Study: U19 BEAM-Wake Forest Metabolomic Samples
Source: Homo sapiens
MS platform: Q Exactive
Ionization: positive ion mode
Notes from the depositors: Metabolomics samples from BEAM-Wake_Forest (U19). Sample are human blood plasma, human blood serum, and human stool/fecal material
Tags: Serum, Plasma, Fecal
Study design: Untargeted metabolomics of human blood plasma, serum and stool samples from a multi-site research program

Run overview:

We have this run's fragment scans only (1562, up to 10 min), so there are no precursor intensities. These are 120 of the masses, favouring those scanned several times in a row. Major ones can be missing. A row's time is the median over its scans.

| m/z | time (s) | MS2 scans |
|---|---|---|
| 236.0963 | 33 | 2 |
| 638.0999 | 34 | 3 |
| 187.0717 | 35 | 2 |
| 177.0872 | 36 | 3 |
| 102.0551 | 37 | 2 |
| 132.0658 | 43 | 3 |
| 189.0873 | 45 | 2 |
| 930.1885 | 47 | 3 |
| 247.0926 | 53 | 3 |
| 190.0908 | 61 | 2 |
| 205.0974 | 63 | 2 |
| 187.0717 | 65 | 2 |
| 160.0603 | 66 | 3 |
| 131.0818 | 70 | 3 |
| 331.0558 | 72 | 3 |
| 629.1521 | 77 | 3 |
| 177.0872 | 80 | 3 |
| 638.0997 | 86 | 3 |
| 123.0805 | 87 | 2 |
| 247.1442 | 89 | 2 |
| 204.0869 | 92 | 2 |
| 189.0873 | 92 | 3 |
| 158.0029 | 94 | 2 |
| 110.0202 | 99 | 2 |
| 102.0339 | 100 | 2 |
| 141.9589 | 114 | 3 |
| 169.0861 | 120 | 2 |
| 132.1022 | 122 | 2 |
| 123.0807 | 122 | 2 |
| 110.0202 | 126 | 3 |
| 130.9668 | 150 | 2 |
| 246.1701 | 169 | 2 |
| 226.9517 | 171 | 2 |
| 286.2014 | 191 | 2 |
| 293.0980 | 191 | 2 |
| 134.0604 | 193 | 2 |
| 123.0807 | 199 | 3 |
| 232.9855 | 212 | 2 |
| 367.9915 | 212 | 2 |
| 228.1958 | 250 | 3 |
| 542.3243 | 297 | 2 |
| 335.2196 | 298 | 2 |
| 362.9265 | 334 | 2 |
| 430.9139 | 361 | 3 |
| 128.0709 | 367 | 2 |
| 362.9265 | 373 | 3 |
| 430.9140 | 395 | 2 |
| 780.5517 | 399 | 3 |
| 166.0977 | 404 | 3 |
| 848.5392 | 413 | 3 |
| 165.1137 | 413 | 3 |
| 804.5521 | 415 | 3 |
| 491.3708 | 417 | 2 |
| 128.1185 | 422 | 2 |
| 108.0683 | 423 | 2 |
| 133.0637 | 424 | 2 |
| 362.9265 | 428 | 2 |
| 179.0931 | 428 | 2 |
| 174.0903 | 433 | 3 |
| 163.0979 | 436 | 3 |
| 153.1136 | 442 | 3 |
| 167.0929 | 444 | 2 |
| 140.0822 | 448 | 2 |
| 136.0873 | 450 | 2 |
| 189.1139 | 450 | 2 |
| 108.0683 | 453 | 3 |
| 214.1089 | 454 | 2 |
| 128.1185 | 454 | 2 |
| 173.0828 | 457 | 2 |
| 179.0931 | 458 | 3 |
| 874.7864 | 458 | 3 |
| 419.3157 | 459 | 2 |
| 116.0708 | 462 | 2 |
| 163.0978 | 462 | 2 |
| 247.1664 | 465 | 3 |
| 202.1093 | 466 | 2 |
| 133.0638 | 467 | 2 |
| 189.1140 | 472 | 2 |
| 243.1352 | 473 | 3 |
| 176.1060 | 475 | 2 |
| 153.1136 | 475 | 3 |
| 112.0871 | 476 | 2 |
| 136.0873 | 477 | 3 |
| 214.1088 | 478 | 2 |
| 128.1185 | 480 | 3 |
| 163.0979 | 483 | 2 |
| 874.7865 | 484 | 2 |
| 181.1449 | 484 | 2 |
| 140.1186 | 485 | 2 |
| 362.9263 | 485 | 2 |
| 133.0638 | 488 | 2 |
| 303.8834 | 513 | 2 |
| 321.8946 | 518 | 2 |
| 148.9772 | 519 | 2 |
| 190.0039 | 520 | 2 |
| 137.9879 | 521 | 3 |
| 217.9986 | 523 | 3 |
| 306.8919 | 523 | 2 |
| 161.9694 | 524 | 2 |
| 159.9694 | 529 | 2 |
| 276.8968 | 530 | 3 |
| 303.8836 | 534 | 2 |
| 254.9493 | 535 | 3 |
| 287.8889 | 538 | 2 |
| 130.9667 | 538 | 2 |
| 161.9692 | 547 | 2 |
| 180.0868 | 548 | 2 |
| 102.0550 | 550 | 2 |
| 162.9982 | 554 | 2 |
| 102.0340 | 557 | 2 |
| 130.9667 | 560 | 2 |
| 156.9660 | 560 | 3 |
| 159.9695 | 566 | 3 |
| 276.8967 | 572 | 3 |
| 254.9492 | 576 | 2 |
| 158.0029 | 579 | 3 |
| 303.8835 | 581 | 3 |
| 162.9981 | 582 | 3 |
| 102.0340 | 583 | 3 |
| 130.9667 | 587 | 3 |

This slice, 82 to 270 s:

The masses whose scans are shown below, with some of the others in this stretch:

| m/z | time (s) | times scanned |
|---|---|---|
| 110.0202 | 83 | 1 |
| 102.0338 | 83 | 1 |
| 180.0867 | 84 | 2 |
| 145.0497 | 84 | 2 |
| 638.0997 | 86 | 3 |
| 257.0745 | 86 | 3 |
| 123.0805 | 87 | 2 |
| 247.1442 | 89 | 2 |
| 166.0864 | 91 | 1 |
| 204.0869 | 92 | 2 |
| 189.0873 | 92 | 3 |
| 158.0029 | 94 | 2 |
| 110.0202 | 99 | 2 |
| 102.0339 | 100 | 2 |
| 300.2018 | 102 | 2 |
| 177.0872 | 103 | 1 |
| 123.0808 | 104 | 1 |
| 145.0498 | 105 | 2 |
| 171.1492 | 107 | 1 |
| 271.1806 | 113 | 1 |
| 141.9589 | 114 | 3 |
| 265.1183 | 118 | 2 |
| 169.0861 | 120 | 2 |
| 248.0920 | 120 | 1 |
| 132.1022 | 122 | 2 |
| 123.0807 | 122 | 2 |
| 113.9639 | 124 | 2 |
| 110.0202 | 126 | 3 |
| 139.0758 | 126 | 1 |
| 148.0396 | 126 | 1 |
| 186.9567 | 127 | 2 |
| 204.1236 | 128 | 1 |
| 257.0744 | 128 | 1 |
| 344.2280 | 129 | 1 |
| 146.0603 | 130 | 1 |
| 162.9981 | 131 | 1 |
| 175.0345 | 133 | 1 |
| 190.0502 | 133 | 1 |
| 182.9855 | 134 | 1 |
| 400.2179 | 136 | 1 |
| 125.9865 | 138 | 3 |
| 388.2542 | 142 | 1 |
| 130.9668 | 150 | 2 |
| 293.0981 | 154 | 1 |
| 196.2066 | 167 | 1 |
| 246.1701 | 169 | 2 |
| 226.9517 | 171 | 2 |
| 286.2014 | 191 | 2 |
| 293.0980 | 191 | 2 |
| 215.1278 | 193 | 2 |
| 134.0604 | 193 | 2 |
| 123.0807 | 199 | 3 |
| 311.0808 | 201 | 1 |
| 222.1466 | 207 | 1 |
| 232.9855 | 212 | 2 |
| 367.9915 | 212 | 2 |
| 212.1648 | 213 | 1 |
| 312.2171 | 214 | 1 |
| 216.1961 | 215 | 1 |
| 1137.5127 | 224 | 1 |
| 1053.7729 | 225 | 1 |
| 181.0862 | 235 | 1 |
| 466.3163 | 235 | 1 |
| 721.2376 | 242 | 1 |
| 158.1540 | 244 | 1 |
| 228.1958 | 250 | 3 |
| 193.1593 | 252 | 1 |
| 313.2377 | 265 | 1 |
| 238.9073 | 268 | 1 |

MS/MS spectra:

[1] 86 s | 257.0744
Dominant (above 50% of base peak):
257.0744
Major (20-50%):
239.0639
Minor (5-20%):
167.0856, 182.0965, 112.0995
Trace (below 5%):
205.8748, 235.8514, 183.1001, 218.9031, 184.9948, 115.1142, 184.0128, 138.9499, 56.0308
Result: Ion formula C8H14N2NaO6+; adduct and structure open. This ion alone may not settle the call.
Fragment ions: 239.0639 C8H12N2NaO5+; 257.0744 C8H14N2NaO6+ (precursor)

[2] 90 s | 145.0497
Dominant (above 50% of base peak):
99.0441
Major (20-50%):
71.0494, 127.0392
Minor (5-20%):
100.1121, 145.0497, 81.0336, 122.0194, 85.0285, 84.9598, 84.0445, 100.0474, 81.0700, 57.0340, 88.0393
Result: Ion formula C6H9O4+; adduct and structure open.
Fragment ions: 57.0340 C3H5O+; 71.0494 C4H7O+; 81.0336 C5H5O+; 85.0285 C4H5O2+; 99.0441 C5H7O2+; 127.0392 C6H7O3+; 145.0497 C6H9O4+ (precursor)

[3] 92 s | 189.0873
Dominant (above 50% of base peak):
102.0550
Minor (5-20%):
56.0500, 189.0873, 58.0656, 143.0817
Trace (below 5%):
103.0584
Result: Ion formula C7H13N2O4+; adduct and structure open. Class: Carboxylic acids and derivatives. Possibly formed in the source.
Fragment ions: 56.0500 C3H6N+; 58.0656 C3H8N+; 102.0550 C4H8NO2+; 143.0817 C6H11N2O2+; 189.0873 C7H13N2O4+ (precursor)

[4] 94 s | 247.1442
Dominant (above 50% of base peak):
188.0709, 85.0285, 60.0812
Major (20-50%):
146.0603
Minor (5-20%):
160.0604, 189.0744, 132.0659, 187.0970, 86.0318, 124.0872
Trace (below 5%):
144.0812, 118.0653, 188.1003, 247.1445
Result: Formula C14H18N2O2, ion [M+H]+. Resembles Hypaphorine (C[N+](C)(C)C(Cc1c[nH]c2ccccc12)C(=O)[O-]) but not peak for peak; possibly an isomer.
Fragment ions: 60.0812 C3H10N+; 118.0653 C8H8N+; 144.0812 C10H10N+; 146.0603 C9H8NO+; 188.0709 C11H10NO2+; 247.1445 C14H19N2O2+ (precursor)

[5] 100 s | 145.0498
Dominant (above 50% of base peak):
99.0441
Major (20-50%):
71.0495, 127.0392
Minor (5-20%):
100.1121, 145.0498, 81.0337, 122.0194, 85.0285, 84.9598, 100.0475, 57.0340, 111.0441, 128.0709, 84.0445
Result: Ion formula C6H9O4+; adduct and structure open.
Fragment ions: 57.0340 C3H5O+; 71.0495 C4H7O+; 81.0337 C5H5O+; 85.0285 C4H5O2+; 99.0441 C5H7O2+; 127.0392 C6H7O3+; 145.0498 C6H9O4+ (precursor)

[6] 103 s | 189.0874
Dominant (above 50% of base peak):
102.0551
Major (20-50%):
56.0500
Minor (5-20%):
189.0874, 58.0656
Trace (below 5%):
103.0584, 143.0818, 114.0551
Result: Ion formula C7H13N2O4+; adduct and structure open. Class: Carboxylic acids and derivatives. Possibly formed in the source.
Fragment ions: 56.0500 C3H6N+; 58.0656 C3H8N+; 102.0551 C4H8NO2+; 114.0551 C5H8NO2+; 143.0818 C6H11N2O2+; 189.0874 C7H13N2O4+ (precursor)

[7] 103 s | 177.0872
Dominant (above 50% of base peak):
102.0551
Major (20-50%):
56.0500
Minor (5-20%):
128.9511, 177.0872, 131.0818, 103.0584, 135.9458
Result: Ion formula C6H13N2O4+; adduct and structure open. This ion alone may not settle the call.
Fragment ions: 56.0500 C3H6N+; 102.0551 C4H8NO2+; 131.0818 C5H11N2O2+; 177.0872 C6H13N2O4+ (precursor)

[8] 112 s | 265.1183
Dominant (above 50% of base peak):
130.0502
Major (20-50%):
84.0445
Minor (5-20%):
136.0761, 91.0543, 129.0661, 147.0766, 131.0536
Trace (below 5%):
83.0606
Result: Level 2: Phenylacetylglutamine | C13H16N2O4 | [M+H]+ | NC(=O)CCC(NC(=O)Cc1ccccc1)C(=O)O. Class: Carboxylic acids and derivatives.
Fragment ions: 83.0606 C4H7N2+; 84.0445 C4H6NO+; 91.0543 C7H7+ benzyl/tropylium; 129.0661 C5H9N2O2+; 130.0502 C5H8NO3+; 136.0761 C8H10NO+; 147.0766 C5H11N2O3+

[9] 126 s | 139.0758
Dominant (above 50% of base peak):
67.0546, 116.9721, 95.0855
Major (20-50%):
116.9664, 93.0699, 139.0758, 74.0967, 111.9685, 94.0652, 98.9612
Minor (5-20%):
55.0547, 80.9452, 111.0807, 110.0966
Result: Tentative composition C8H11O2+. This scan alone may not settle the call.

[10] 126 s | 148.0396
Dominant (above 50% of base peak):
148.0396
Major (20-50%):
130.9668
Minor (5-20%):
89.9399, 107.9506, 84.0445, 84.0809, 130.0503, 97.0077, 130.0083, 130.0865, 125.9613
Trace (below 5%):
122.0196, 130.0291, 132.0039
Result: Tentative composition C8H6NO2+. The call may need more than this one scan.

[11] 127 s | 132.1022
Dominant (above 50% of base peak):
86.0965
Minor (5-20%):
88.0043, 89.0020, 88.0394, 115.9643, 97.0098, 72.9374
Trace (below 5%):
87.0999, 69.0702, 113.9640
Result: Tentatively Leucine, CC(C)CC(N)C(=O)O or a related isomer (C6H13NO2, [M+H]+). Class: Carboxylic acids and derivatives.
Fragment ions: 69.0702 C5H9+; 86.0965 C5H12N+; 88.0394 C3H6NO2+

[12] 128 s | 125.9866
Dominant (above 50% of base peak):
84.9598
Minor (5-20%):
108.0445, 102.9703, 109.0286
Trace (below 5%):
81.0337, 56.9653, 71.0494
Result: Reads as calcium adduct ion (CaC3H4NO2+).

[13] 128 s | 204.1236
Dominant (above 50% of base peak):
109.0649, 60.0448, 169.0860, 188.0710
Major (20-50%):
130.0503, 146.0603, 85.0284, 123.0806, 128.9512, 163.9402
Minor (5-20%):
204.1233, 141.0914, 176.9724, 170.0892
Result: Ion formula C9H18NO4+; adduct and structure open. This scan alone may not settle the call.
Fragment ions: 85.0284 C4H5O2+; 109.0649 C7H9O+; 123.0806 C8H11O+; 141.0914 C8H13O2+; 169.0860 C9H13O3+; 204.1233 C9H18NO4+ (precursor)

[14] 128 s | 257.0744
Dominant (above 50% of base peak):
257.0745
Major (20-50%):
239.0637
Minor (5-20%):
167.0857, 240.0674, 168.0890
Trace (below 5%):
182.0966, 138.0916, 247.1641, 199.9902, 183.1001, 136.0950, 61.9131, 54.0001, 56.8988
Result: Tentatively Ethylenediaminetriacetic acid, O=C(O)CNCCN(CC(=O)O)CC(=O)O (C8H14N2O6, [M+Na]+). Class: Carboxylic acids and derivatives. This scan alone may not settle the call.
Structure candidates for C8H14N2O6 [M+Na]+, most likely first: Ethylenediaminetriacetic acid, O=C(O)CNCCN(CC(=O)O)CC(=O)O (0.68); not listed (0.32)
Fragment ions: 239.0637 C8H12N2NaO5+; 257.0745 C8H14N2NaO6+ (precursor)

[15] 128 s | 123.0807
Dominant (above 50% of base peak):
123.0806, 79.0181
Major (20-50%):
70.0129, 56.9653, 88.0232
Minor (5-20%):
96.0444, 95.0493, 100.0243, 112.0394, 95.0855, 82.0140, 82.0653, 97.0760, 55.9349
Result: Ion C8H11O+, likely [M+H]+ of C8H10O; structure open.

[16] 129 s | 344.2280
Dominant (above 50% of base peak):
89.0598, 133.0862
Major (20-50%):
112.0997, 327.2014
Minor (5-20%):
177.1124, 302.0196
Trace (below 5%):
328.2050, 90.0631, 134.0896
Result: [M+NH4]+ of C14H30O8, probably heptaethylene glycol, OCCOCCOCCOCCOCCOCCOCCO. Class: Organooxygen compounds.
Structure candidates for C14H30O8 [M+NH4]+, most likely first: heptaethylene glycol, OCCOCCOCCOCCOCCOCCOCCO (0.74); not listed (0.26)
Fragment ions: 89.0598 C4H9O2+; 133.0862 C6H13O3+; 177.1124 C8H17O4+; 327.2014 C14H31O8+

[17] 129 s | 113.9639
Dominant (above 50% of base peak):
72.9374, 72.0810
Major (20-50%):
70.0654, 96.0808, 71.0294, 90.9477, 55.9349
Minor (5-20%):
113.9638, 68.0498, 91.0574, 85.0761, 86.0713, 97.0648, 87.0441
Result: Reads as iron adduct ion (FeC2H4NO+). This scan alone may not settle the call.

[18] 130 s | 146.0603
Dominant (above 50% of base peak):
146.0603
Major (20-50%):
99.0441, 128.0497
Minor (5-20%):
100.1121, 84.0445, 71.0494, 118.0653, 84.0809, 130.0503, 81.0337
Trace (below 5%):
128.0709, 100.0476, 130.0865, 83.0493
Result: Tentative composition C9H8NO+.

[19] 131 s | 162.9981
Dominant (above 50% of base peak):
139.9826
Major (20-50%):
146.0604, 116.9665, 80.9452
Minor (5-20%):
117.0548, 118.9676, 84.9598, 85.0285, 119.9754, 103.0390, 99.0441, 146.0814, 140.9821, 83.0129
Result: Likely inorganic or metal-containing ion. This scan alone may not settle the call.

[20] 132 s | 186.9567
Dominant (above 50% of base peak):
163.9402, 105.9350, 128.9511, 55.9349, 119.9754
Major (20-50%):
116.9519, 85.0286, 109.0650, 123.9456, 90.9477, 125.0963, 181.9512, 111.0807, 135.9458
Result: Likely inorganic or metal-containing ion.

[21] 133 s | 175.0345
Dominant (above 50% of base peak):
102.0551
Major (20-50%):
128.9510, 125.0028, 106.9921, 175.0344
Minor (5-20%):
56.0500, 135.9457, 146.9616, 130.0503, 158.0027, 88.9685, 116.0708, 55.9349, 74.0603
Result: Likely inorganic or metal-containing ion. This scan alone may not settle the call.

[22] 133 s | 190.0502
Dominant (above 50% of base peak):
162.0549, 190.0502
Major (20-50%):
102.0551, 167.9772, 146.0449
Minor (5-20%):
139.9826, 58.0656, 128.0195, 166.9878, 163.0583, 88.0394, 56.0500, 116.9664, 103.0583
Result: Ion formula C10H8NO3+; adduct and structure open. This scan alone may not settle the call.

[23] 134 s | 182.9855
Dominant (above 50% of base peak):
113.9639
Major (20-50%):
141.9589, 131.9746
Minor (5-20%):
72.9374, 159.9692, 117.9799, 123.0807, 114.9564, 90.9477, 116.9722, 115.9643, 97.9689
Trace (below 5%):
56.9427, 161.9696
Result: Likely inorganic or metal-containing ion.

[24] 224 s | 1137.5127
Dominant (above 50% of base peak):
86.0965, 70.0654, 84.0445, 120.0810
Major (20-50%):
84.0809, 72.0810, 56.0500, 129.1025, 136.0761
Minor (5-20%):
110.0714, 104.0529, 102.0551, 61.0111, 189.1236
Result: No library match. Formula: undetermined. Fragments with one fitting formula: 136.0761 C8H10NO+, 129.1025 C6H13N2O+, 120.0810 C8H10N+, 110.0714 C5H8N3+, 102.0551 C4H8NO2+, 86.0965 C5H12N+, 84.0809 C5H10N+, 84.0445 C4H6NO+, 72.0810 C4H10N+, 70.0654 C4H8N+, 56.0500 C3H6N+.

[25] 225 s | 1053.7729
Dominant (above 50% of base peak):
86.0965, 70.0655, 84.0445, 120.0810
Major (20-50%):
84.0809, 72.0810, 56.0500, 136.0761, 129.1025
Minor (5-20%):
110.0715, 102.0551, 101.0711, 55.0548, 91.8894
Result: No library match. Formula: undetermined. Fragments with one fitting formula: 136.0761 C8H10NO+, 129.1025 C6H13N2O+, 120.0810 C8H10N+, 110.0715 C5H8N3+, 102.0551 C4H8NO2+, 101.0711 C4H9N2O+, 86.0965 C5H12N+, 84.0809 C5H10N+, 84.0445 C4H6NO+, 72.0810 C4H10N+, 70.0655 C4H8N+, 56.0500 C3H6N+, 55.0548 C4H7+.

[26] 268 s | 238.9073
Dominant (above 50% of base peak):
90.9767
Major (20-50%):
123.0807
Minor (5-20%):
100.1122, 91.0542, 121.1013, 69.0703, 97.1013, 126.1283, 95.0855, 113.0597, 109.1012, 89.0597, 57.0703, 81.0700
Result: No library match. Formula: undetermined.

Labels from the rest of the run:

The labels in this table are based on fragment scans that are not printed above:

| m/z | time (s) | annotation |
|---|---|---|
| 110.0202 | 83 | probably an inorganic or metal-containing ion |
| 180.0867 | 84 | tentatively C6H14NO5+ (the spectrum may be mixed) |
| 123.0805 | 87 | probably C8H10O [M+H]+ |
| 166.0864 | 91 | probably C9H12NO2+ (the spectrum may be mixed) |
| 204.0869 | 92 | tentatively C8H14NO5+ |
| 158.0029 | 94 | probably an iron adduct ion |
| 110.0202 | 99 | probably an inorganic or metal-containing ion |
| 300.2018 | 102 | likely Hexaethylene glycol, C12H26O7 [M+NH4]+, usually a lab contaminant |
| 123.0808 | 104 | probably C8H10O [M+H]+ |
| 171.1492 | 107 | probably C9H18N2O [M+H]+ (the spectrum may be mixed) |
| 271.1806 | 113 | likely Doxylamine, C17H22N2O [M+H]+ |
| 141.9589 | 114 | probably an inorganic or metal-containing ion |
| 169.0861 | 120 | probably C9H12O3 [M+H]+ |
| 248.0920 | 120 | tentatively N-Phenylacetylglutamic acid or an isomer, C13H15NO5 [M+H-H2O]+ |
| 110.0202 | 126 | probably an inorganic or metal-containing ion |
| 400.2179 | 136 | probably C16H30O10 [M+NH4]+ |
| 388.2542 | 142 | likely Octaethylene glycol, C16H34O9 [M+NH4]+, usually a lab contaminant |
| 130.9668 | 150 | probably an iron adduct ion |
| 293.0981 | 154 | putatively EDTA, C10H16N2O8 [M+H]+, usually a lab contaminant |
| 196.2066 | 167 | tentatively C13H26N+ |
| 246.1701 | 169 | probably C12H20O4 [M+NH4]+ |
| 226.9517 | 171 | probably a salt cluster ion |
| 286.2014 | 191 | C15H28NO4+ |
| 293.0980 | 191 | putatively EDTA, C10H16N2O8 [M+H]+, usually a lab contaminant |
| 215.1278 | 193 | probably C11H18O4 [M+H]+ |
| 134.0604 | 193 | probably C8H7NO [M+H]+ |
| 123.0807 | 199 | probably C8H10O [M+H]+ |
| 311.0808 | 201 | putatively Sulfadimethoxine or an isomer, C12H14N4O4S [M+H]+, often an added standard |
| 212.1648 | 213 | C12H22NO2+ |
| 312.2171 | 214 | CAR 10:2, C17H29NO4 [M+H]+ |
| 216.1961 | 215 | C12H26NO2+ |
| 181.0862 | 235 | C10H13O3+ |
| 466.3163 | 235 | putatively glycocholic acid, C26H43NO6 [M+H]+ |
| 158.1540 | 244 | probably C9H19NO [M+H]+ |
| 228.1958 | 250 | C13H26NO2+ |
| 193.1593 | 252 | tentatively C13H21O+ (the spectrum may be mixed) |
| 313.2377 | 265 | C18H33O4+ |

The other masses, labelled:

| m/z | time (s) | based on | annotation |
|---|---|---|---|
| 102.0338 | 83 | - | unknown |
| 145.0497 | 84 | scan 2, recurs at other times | C6H9O4+ (perhaps background, or a peak's tail) |
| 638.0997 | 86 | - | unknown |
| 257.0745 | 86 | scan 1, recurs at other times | probably C8H14N2NaO6+ (perhaps background, or a peak's tail) |
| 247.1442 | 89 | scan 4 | tentatively Hypaphorine or an isomer, C14H18N2O2 [M+H]+ |
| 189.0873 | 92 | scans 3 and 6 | C7H13N2O4+ |
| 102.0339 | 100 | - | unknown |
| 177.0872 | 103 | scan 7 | probably C6H13N2O4+ |
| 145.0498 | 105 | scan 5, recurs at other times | C6H9O4+ (perhaps background, or a peak's tail) |
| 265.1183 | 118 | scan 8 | putatively Phenylacetylglutamine, C13H16N2O4 [M+H]+ |
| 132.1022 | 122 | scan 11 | tentatively Leucine or an isomer, C6H13NO2 [M+H]+ |
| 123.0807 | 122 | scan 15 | probably C8H10O [M+H]+ |
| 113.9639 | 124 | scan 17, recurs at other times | probably an iron adduct ion (perhaps background, or a peak's tail) |
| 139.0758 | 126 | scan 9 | tentatively C8H11O2+ |
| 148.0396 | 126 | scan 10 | tentatively C8H6NO2+ |
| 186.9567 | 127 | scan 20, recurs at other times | probably an inorganic or metal-containing ion (perhaps background, or a peak's tail) |
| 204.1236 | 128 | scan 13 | probably C9H18NO4+ |
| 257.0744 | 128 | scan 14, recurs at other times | tentatively Ethylenediaminetriacetic acid, C8H14N2O6 [M+Na]+ (perhaps background, or a peak's tail) |
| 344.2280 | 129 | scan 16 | likely heptaethylene glycol, C14H30O8 [M+NH4]+, usually a lab contaminant |
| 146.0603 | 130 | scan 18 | tentatively C9H8NO+ |
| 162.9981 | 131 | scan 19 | probably an inorganic or metal-containing ion |
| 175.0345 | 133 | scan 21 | probably an inorganic or metal-containing ion |
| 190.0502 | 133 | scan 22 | probably C10H8NO3+ |
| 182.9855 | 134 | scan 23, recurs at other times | probably an inorganic or metal-containing ion (perhaps background, or a peak's tail) |
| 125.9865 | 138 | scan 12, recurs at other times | probably a calcium adduct ion (perhaps background, or a peak's tail) |
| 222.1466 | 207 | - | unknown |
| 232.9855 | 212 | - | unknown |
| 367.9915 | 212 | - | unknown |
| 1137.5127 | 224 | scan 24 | unknown |
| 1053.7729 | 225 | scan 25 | unknown |
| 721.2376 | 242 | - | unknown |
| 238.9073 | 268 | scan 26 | unknown |